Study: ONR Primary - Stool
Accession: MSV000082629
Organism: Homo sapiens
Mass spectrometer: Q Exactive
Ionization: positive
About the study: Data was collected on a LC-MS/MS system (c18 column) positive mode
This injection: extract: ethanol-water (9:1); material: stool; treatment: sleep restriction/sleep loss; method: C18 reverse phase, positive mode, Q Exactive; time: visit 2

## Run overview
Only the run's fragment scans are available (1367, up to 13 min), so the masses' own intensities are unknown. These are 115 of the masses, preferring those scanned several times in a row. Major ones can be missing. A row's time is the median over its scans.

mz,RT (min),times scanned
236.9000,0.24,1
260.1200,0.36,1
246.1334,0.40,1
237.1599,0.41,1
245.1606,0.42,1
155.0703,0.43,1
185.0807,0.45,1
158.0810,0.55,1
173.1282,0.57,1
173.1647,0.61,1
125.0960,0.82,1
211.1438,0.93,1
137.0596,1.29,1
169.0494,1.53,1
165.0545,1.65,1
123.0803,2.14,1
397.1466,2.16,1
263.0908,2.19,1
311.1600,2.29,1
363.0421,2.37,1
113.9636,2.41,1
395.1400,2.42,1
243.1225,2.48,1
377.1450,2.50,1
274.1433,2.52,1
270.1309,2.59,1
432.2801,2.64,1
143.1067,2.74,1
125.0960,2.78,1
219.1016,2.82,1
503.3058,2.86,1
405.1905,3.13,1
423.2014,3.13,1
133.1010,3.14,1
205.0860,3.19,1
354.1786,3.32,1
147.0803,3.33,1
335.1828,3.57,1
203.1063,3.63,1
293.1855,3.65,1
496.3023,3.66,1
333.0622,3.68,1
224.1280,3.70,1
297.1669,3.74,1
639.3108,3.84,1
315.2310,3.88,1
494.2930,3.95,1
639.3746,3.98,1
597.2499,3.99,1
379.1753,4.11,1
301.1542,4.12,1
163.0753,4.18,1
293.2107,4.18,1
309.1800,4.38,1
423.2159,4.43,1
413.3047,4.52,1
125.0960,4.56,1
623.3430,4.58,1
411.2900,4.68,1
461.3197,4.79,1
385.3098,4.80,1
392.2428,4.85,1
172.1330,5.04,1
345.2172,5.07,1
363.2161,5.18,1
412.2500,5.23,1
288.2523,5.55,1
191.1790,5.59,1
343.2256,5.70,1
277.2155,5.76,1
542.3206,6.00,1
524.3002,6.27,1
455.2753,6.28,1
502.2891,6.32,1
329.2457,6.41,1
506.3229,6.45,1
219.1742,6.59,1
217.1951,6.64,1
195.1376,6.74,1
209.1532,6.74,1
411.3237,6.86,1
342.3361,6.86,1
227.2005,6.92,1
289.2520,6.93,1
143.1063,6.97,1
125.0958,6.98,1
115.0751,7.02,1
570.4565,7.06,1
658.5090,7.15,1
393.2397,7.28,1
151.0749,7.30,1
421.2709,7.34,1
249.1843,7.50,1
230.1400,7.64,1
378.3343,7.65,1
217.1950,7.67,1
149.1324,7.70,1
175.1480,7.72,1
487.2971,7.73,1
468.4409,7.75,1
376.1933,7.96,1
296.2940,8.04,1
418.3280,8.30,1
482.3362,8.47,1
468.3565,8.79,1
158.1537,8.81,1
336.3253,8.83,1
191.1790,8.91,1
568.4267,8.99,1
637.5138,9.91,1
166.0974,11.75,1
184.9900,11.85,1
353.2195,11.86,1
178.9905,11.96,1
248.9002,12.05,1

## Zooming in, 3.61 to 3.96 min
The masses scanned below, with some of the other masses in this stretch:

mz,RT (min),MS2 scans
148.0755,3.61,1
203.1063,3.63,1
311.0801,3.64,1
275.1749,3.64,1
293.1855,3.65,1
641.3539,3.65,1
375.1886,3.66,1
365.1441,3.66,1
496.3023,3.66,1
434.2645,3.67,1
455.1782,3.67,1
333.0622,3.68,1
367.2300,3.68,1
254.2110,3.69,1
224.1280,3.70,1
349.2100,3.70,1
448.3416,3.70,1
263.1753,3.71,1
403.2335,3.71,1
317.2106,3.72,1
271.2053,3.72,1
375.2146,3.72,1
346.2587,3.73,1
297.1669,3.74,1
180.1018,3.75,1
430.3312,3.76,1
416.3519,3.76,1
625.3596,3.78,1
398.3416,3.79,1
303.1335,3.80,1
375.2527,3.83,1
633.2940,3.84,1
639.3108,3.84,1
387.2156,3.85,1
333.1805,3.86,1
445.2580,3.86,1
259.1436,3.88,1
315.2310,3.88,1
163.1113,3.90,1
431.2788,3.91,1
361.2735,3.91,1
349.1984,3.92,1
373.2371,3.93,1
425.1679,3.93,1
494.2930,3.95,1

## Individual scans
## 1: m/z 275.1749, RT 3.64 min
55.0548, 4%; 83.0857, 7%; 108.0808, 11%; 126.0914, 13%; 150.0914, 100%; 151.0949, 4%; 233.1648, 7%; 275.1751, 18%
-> Tentative composition C16H23N2O2+. Possibly formed in the source. Estimated probability 0.73.
Peaks: 275.1751 C16H23N2O2+ (precursor); 233.1648 C14H21N2O+ (C2H2O lost); 150.0914 C9H12NO+; 126.0914 C7H12NO+; 108.0808 C7H10N+; 83.0857 C6H11+; 55.0548 C4H7+

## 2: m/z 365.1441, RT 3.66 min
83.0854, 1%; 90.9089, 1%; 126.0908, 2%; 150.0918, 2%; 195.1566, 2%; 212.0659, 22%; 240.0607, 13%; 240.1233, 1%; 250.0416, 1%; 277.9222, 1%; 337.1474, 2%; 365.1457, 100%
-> By mass alone: 150.0918 C9H12NO+, 83.0854 C6H11+.

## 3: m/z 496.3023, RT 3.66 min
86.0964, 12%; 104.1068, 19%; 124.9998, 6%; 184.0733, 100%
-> [M+H]+ of PC 15:0, C23H46NO8P. Estimated probability 0.94.
Peaks: 184.0733 C5H15NO4P+; 124.9998 C2H6O4P+; 104.1068 C5H14NO+; 86.0964 C5H12N+

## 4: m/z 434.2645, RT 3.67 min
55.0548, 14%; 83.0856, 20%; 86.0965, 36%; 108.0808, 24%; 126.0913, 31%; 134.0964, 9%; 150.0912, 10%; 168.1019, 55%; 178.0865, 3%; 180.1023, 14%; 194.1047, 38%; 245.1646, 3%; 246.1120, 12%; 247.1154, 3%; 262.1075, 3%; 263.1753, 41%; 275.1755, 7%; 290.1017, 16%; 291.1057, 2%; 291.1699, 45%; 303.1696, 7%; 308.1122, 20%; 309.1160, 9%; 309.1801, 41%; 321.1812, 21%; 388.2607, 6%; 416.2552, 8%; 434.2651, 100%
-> Ion formula C23H36N3O5+; adduct and structure open. Estimated probability 0.98.
Peaks: 434.2651 C23H36N3O5+ (precursor); 416.2552 C23H34N3O4+ (H2O lost); 388.2607 C22H34N3O3+ (CH2O2 lost); 321.1812 C17H25N2O4+; 309.1801 C16H25N2O4+; 303.1696 C17H23N2O3+; 291.1699 C16H23N2O3+; 290.1017 C15H16NO5+; 275.1755 C16H23N2O2+; 263.1753 C15H23N2O2+; 262.1075 C14H16NO4+; 246.1120 C14H16NO3+; 245.1646 C15H21N2O+; 194.1047 C10H14N2O2+•; 180.1023 C10H14NO2+; 178.0865 C10H12NO2+; 168.1019 C9H14NO2+; 150.0912 C9H12NO+; 134.0964 C9H12N+; 126.0913 C7H12NO+; 108.0808 C7H10N+; 86.0965 C5H12N+; 83.0856 C6H11+; 55.0548 C4H7+

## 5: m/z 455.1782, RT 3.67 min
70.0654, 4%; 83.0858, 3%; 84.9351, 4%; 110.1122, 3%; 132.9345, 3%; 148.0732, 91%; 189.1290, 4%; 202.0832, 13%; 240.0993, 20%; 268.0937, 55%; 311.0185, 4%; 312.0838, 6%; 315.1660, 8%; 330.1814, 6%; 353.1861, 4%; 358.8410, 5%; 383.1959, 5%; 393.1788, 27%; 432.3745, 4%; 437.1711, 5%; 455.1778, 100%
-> Tentative formulas, best first: C22H28N2NaO7+ 0.32.

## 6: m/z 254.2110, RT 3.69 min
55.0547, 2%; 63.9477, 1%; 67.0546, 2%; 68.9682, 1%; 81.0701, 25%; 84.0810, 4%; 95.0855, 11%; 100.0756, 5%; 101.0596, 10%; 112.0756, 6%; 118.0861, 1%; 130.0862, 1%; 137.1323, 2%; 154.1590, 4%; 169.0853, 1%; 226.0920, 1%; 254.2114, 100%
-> Ion formula C15H28NO2+; adduct and structure open. Estimated probability 1.00.
Peaks: 254.2114 C15H28NO2+ (precursor); 154.1590 C10H20N+; 137.1323 C10H17+; 130.0862 C6H12NO2+; 118.0861 C5H12NO2+; 112.0756 C6H10NO+; 101.0596 C5H9O2+; 100.0756 C5H10NO+; 95.0855 C7H11+; 84.0810 C5H10N+; 81.0701 C6H9+; 67.0546 C5H7+; 55.0547 C4H7+

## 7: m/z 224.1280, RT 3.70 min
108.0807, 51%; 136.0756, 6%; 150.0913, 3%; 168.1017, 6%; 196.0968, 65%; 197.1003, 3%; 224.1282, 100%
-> Tentative composition C12H18NO3+. Estimated probability 0.62.
Peaks: 224.1282 C12H18NO3+ (precursor); 196.0968 C10H14NO3+ (C2H4 lost); 168.1017 C9H14NO2+ (C3H4O lost); 150.0913 C9H12NO+ (C3H6O2 lost); 136.0756 C8H10NO+ (C4H8O2 lost); 108.0807 C7H10N+

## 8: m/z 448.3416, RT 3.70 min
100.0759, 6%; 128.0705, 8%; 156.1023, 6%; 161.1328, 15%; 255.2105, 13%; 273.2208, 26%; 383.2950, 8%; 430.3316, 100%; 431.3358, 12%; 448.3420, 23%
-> Ion formula C27H46NO4+; adduct and structure open. Estimated probability 1.00. Class: Steroids and steroid derivatives.
Peaks: 448.3420 C27H46NO4+ (precursor); 430.3316 C27H44NO3+ (H2O lost); 383.2950 C26H39O2+; 273.2208 C19H29O+; 255.2105 C19H27+; 161.1328 C12H17+; 156.1023 C8H14NO2+; 128.0705 C6H10NO2+; 100.0759 C5H10NO+

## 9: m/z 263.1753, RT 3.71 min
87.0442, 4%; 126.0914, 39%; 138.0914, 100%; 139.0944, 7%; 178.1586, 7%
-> Tentative composition C15H23N2O2+. Possibly formed in the source. Estimated probability 0.89.
Peaks: 178.1586 C12H20N+ (C3H3NO2 lost); 138.0914 C8H12NO+; 126.0914 C7H12NO+

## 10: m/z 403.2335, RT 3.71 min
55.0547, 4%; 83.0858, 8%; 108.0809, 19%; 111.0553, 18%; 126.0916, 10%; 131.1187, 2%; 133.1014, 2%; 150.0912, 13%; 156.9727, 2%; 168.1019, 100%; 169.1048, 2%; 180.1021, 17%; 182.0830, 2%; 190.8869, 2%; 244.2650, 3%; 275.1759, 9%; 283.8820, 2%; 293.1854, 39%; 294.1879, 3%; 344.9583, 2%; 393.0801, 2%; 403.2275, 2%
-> Tentative composition C21H31N4O4+. Estimated probability 0.60.
Peaks: 293.1854 C16H25N2O3+; 275.1759 C16H23N2O2+; 180.1021 C10H14NO2+; 168.1019 C9H14NO2+; 150.0912 C9H12NO+; 126.0916 C7H12NO+; 111.0553 C5H7N2O+; 108.0809 C7H10N+; 83.0858 C6H11+

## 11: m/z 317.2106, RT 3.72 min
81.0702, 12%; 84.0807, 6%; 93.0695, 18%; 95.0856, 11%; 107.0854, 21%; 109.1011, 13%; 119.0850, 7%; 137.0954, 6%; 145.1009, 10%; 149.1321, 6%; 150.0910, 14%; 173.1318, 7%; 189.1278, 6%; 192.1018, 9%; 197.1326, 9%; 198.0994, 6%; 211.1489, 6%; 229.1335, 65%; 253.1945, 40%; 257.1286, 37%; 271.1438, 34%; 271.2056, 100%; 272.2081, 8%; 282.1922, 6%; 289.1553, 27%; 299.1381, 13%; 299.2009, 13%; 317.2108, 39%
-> Ion formula C20H29O3+; adduct and structure open. Estimated probability 1.00.
Peaks: 317.2108 C20H29O3+ (precursor); 299.2009 C20H27O2+ (H2O lost); 271.2056 C19H27O+ (CH2O2 lost); 253.1945 C19H25+ (CH2O2 + H2O lost); 211.1489 C16H19+; 197.1326 C15H17+; 189.1278 C13H17O+; 173.1318 C13H17+; 149.1321 C11H17+; 145.1009 C11H13+; 137.0954 C9H13O+; 119.0850 C9H11+; 109.1011 C8H13+; 107.0854 C8H11+; 95.0856 C7H11+; 93.0695 C7H9+; 81.0702 C6H9+

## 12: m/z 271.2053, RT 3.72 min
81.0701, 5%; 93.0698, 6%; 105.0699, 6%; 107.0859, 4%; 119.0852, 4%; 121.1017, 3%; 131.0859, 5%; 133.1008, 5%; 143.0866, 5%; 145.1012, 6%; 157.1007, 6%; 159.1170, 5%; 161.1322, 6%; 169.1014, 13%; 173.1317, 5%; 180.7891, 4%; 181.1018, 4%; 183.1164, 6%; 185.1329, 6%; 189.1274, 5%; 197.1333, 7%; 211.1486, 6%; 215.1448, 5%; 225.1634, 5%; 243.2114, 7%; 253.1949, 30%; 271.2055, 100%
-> Ion formula C19H27O+; adduct and structure open. Estimated probability 1.00.
Peaks: 271.2055 C19H27O+ (precursor); 253.1949 C19H25+ (H2O lost); 243.2114 C18H27+ (CO lost); 225.1634 C17H21+ (C2H6O lost); 211.1486 C16H19+ (C3H8O lost); 197.1333 C15H17+ (C4H10O lost); 189.1274 C13H17O+ (C6H10 lost); 185.1329 C14H17+ (C5H10O lost); 183.1164 C14H15+ (C5H12O lost); 173.1317 C13H17+ (C6H10O lost); 169.1014 C13H13+; 161.1322 C12H17+; 159.1170 C12H15+; 157.1007 C12H13+; 145.1012 C11H13+; 133.1008 C10H13+; 131.0859 C10H11+; 121.1017 C9H13+; 119.0852 C9H11+; 107.0859 C8H11+; 105.0699 C8H9+; 93.0698 C7H9+; 81.0701 C6H9+

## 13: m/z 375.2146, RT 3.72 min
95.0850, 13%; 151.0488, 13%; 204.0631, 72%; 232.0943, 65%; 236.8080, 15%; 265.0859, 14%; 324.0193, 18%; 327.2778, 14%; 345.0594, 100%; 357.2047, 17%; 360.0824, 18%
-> Precursor loses H2O to 357.2047. By mass alone: 95.0850 C7H11+.

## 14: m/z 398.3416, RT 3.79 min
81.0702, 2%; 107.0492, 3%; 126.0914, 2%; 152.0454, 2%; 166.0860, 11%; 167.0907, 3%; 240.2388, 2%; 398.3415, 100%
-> By mass alone: 152.0454 C6H6N3O2+, 126.0914 C7H12NO+, 107.0492 C7H7O+, 81.0702 C6H9+.

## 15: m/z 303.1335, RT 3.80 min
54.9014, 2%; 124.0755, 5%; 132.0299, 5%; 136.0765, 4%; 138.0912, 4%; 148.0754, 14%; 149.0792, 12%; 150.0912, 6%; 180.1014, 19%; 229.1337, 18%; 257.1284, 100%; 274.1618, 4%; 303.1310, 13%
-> Ion C16H19N2O4+, likely [M+H]+ of C16H18N2O4; structure open. Estimated probability 0.88.
Ranked candidates for C16H18N2O4 [M+H]+: C=CC1=C(C)C(=CC2=C(C)C(CCC(=O)O)C(=O)N2)NC1=O (17%); other (83%)
Peaks: 303.1310 C16H19N2O4+ (precursor); 257.1284 C15H17N2O2+ (CH2O2 lost); 229.1337 C14H17N2O+ (C2H2O3 lost); 180.1014 C10H14NO2+; 150.0912 C9H12NO+; 148.0754 C9H10NO+; 132.0299 C4H6NO4+; 124.0755 C7H10NO+

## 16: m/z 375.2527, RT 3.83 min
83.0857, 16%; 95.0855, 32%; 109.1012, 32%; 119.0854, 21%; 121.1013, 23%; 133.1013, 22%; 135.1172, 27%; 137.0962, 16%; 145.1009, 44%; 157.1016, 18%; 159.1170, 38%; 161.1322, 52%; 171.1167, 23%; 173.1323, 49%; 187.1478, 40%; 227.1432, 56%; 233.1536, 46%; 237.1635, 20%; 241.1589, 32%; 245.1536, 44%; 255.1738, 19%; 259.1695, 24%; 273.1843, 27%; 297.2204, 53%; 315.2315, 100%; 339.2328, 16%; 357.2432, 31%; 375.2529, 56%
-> Ion formula C23H35O4+; adduct and structure open. Estimated probability 0.98.
Peaks: 375.2529 C23H35O4+ (precursor); 357.2432 C23H33O3+ (H2O lost); 339.2328 C23H31O2+ (2 H2O lost); 315.2315 C21H31O2+ (C2H4O2 lost); 297.2204 C21H29O+ (C2H6O3 lost); 273.1843 C18H25O2+; 259.1695 C17H23O2+; 255.1738 C18H23O+; 245.1536 C16H21O2+; 241.1589 C17H21O+; 233.1536 C15H21O2+; 227.1432 C16H19O+; 187.1478 C14H19+; 173.1323 C13H17+; 171.1167 C13H15+; 161.1322 C12H17+; 159.1170 C12H15+; 157.1016 C12H13+; 145.1009 C11H13+; 137.0962 C9H13O+; 135.1172 C10H15+; 133.1013 C10H13+; 121.1013 C9H13+; 119.0854 C9H11+; 109.1012 C8H13+; 95.0855 C7H11+; 83.0857 C6H11+

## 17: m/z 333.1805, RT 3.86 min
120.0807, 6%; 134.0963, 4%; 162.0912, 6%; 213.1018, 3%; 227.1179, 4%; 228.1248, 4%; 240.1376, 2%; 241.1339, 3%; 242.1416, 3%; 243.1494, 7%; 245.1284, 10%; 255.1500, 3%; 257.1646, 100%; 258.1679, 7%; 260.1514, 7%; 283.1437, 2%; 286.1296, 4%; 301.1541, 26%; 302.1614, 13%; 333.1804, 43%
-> Ion C18H25N2O4+, likely [M+H]+ of C18H24N2O4; structure open. Estimated probability 0.98.
Peaks: 333.1804 C18H25N2O4+ (precursor); 302.1614 C17H22N2O3+•; 301.1541 C17H21N2O3+ (CH4O lost); 257.1646 C16H21N2O+ (C2H4O3 lost); 245.1284 C14H17N2O2+ (C4H8O2 lost); 243.1494 C15H19N2O+ (C3H6O3 lost); 227.1179 C14H15N2O+; 162.0912 C10H12NO+; 134.0963 C9H12N+; 120.0807 C8H10N+

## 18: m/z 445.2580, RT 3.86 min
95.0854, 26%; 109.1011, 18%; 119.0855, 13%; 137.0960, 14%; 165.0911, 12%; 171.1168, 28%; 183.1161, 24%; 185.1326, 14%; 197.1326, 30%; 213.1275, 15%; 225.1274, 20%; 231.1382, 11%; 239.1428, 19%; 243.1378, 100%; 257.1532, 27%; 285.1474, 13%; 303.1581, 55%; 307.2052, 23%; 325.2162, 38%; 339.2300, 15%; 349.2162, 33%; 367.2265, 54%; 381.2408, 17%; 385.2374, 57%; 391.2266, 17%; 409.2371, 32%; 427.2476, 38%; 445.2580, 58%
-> Ion formula C26H37O6+; adduct and structure open. Estimated probability 1.00.
Peaks: 445.2580 C26H37O6+ (precursor); 427.2476 C26H35O5+ (H2O lost); 409.2371 C26H33O4+ (2 H2O lost); 391.2266 C26H31O3+ (3 H2O lost); 385.2374 C24H33O4+ (C2H4O2 lost); 381.2408 C25H33O3+ (CH2O2 + H2O lost); 367.2265 C24H31O3+ (C2H6O3 lost); 349.2162 C24H29O2+; 325.2162 C22H29O2+; 307.2052 C22H27O+; 303.1581 C18H23O4+; 285.1474 C18H21O3+; 257.1532 C17H21O2+; 243.1378 C16H19O2+; 239.1428 C17H19O+; 231.1382 C15H19O2+; 225.1274 C16H17O+; 213.1275 C15H17O+; 197.1326 C15H17+; 185.1326 C14H17+; 183.1161 C14H15+; 171.1168 C13H15+; 165.0911 C10H13O2+; 137.0960 C9H13O+; 119.0855 C9H11+; 109.1011 C8H13+; 95.0854 C7H11+

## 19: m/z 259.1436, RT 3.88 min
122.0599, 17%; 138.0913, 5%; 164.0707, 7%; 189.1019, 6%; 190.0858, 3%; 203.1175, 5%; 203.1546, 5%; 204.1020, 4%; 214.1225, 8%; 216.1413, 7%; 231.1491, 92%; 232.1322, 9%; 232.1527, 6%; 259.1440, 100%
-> Ion formula C15H19N2O2+; adduct and structure open. Estimated probability 1.00.
Peaks: 259.1440 C15H19N2O2+ (precursor); 232.1322 C14H18NO2+ (HCN lost); 231.1491 C14H19N2O+ (CO lost); 214.1225 C14H16NO+ (CH3NO lost); 204.1020 C12H14NO2+ (C3H5N lost); 203.1546 C13H19N2+ (C2O2 lost); 203.1175 C12H15N2O+ (C3H4O lost); 189.1019 C11H13N2O+ (C4H6O lost); 164.0707 C9H10NO2+ (C6H9N lost); 138.0913 C8H12NO+; 122.0599 C7H8NO+

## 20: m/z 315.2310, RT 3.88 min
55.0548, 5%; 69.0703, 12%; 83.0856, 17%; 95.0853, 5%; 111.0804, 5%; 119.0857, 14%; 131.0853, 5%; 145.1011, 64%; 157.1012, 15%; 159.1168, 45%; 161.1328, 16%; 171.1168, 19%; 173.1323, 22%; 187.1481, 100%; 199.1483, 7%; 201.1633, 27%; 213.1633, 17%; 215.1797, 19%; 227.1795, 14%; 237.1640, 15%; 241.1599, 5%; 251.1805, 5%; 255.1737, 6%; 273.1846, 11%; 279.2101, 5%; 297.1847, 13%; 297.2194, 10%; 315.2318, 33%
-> Ion formula C21H31O2+; adduct and structure open. Estimated probability 0.99.
Peaks: 315.2318 C21H31O2+ (precursor); 279.2101 C21H27+ (2 H2O lost); 273.1846 C18H25O2+ (C3H6 lost); 255.1737 C18H23O+ (C3H8O lost); 237.1640 C18H21+; 227.1795 C17H23+ (C4H8O2 lost); 215.1797 C16H23+; 213.1633 C16H21+; 201.1633 C15H21+; 199.1483 C15H19+; 187.1481 C14H19+; 173.1323 C13H17+; 171.1168 C13H15+; 161.1328 C12H17+; 159.1168 C12H15+; 157.1012 C12H13+; 145.1011 C11H13+; 131.0853 C10H11+; 119.0857 C9H11+; 111.0804 C7H11O+; 95.0853 C7H11+; 83.0856 C6H11+; 69.0703 C5H9+; 55.0548 C4H7+

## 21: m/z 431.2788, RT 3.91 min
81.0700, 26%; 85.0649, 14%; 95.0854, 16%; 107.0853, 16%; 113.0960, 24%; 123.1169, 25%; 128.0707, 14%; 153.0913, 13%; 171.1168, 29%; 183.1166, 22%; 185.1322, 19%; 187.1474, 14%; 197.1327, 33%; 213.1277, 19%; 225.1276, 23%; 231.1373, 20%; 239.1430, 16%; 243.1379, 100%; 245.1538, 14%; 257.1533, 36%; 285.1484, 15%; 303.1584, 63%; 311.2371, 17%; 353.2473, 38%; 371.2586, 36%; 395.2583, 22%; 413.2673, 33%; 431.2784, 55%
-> Ion formula C26H39O5+; adduct and structure open. Estimated probability 0.93.
Peaks: 431.2784 C26H39O5+ (precursor); 413.2673 C26H37O4+ (H2O lost); 395.2583 C26H35O3+ (2 H2O lost); 371.2586 C24H35O3+ (C2H4O2 lost); 353.2473 C24H33O2+ (C2H6O3 lost); 311.2371 C22H31O+; 303.1584 C18H23O4+; 285.1484 C18H21O3+; 257.1533 C17H21O2+; 245.1538 C16H21O2+; 243.1379 C16H19O2+; 239.1430 C17H19O+; 231.1373 C15H19O2+; 225.1276 C16H17O+; 213.1277 C15H17O+; 197.1327 C15H17+; 187.1474 C14H19+; 185.1322 C14H17+; 183.1166 C14H15+; 171.1168 C13H15+; 153.0913 C9H13O2+; 123.1169 C9H15+; 113.0960 C7H13O+; 107.0853 C8H11+; 95.0854 C7H11+; 85.0649 C5H9O+; 81.0700 C6H9+

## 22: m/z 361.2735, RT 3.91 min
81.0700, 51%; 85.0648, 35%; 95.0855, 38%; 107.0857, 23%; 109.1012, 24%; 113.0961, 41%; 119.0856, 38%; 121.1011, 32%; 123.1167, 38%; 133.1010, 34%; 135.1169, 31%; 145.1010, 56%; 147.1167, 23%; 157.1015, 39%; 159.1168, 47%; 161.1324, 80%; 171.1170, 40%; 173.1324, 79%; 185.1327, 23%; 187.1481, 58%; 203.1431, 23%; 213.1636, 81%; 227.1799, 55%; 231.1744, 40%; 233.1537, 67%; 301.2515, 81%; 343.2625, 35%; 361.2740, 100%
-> Ion formula C23H37O3+; adduct and structure open. Estimated probability 1.00.
Peaks: 361.2740 C23H37O3+ (precursor); 343.2625 C23H35O2+ (H2O lost); 301.2515 C21H33O+ (C2H4O2 lost); 233.1537 C15H21O2+; 231.1744 C16H23O+; 227.1799 C17H23+; 213.1636 C16H21+; 203.1431 C14H19O+; 187.1481 C14H19+; 185.1327 C14H17+; 173.1324 C13H17+; 171.1170 C13H15+; 161.1324 C12H17+; 159.1168 C12H15+; 157.1015 C12H13+; 147.1167 C11H15+; 145.1010 C11H13+; 135.1169 C10H15+; 133.1010 C10H13+; 123.1167 C9H15+; 121.1011 C9H13+; 119.0856 C9H11+; 113.0961 C7H13O+; 109.1012 C8H13+; 107.0857 C8H11+; 95.0855 C7H11+; 85.0648 C5H9O+; 81.0700 C6H9+

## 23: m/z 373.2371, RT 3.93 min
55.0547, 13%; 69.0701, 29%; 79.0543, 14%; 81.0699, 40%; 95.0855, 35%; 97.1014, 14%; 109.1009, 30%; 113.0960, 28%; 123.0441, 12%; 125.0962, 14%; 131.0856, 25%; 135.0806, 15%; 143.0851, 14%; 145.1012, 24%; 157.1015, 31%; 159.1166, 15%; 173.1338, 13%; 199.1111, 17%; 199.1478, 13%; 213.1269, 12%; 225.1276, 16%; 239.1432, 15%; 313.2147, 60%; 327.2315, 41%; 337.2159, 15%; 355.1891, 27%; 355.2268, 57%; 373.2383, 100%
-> Ion formula C23H33O4+; adduct and structure open. Estimated probability 0.99.
Peaks: 373.2383 C23H33O4+ (precursor); 355.2268 C23H31O3+ (H2O lost); 337.2159 C23H29O2+ (2 H2O lost); 327.2315 C22H31O2+ (CH2O2 lost); 239.1432 C17H19O+; 225.1276 C16H17O+; 213.1269 C15H17O+; 199.1478 C15H19+; 199.1111 C14H15O+; 159.1166 C12H15+; 157.1015 C12H13+; 145.1012 C11H13+; 143.0851 C11H11+; 135.0806 C9H11O+; 131.0856 C10H11+; 125.0962 C8H13O+; 123.0441 C7H7O2+; 113.0960 C7H13O+; 109.1009 C8H13+; 97.1014 C7H13+; 95.0855 C7H11+; 81.0699 C6H9+; 79.0543 C6H7+; 69.0701 C5H9+; 55.0547 C4H7+

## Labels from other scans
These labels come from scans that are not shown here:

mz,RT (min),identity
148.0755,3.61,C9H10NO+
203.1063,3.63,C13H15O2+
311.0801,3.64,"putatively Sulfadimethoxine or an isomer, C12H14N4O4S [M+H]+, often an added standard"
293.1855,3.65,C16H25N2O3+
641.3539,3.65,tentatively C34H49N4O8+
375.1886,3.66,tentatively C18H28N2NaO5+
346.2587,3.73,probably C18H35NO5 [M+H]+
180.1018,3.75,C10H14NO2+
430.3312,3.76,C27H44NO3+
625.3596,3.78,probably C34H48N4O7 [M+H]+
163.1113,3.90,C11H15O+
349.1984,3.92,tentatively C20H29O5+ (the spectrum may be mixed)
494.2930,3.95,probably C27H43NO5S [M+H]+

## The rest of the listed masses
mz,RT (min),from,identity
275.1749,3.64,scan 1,tentatively C16H23N2O2+
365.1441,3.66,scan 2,unknown
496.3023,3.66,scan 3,"PC 15:0, C23H46NO8P [M+H]+"
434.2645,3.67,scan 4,C23H36N3O5+
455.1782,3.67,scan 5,unknown
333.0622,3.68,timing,"probably [M+Na]+ of the molecule that gives 311.0801 (putatively Sulfadimethoxine or an isomer), often an added standard"
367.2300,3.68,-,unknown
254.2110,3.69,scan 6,C15H28NO2+
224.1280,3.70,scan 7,tentatively C12H18NO3+
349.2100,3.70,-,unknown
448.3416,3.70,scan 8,C27H46NO4+
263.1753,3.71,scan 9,tentatively C15H23N2O2+
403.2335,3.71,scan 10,tentatively C21H31N4O4+
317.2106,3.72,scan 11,C20H29O3+
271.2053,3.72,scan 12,C19H27O+
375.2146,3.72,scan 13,unknown
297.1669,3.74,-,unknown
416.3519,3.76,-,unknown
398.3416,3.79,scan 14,unknown
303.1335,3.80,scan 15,probably C16H18N2O4 [M+H]+
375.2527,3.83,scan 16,C23H35O4+
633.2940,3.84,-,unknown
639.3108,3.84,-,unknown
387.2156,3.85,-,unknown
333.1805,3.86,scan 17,probably C18H24N2O4 [M+H]+
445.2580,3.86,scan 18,C26H37O6+
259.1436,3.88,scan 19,C15H19N2O2+
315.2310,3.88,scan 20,C21H31O2+
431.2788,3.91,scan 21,C26H39O5+
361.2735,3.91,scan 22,C23H37O3+
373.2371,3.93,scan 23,C23H33O4+
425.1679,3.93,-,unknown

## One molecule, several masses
- At 3.64 min, 2 masses probably come from one molecule, putatively Sulfadimethoxine or an isomer (C12H14N4O4S), often an added standard: 311.0801 [M+H]+ and 333.0622 [M+Na]+.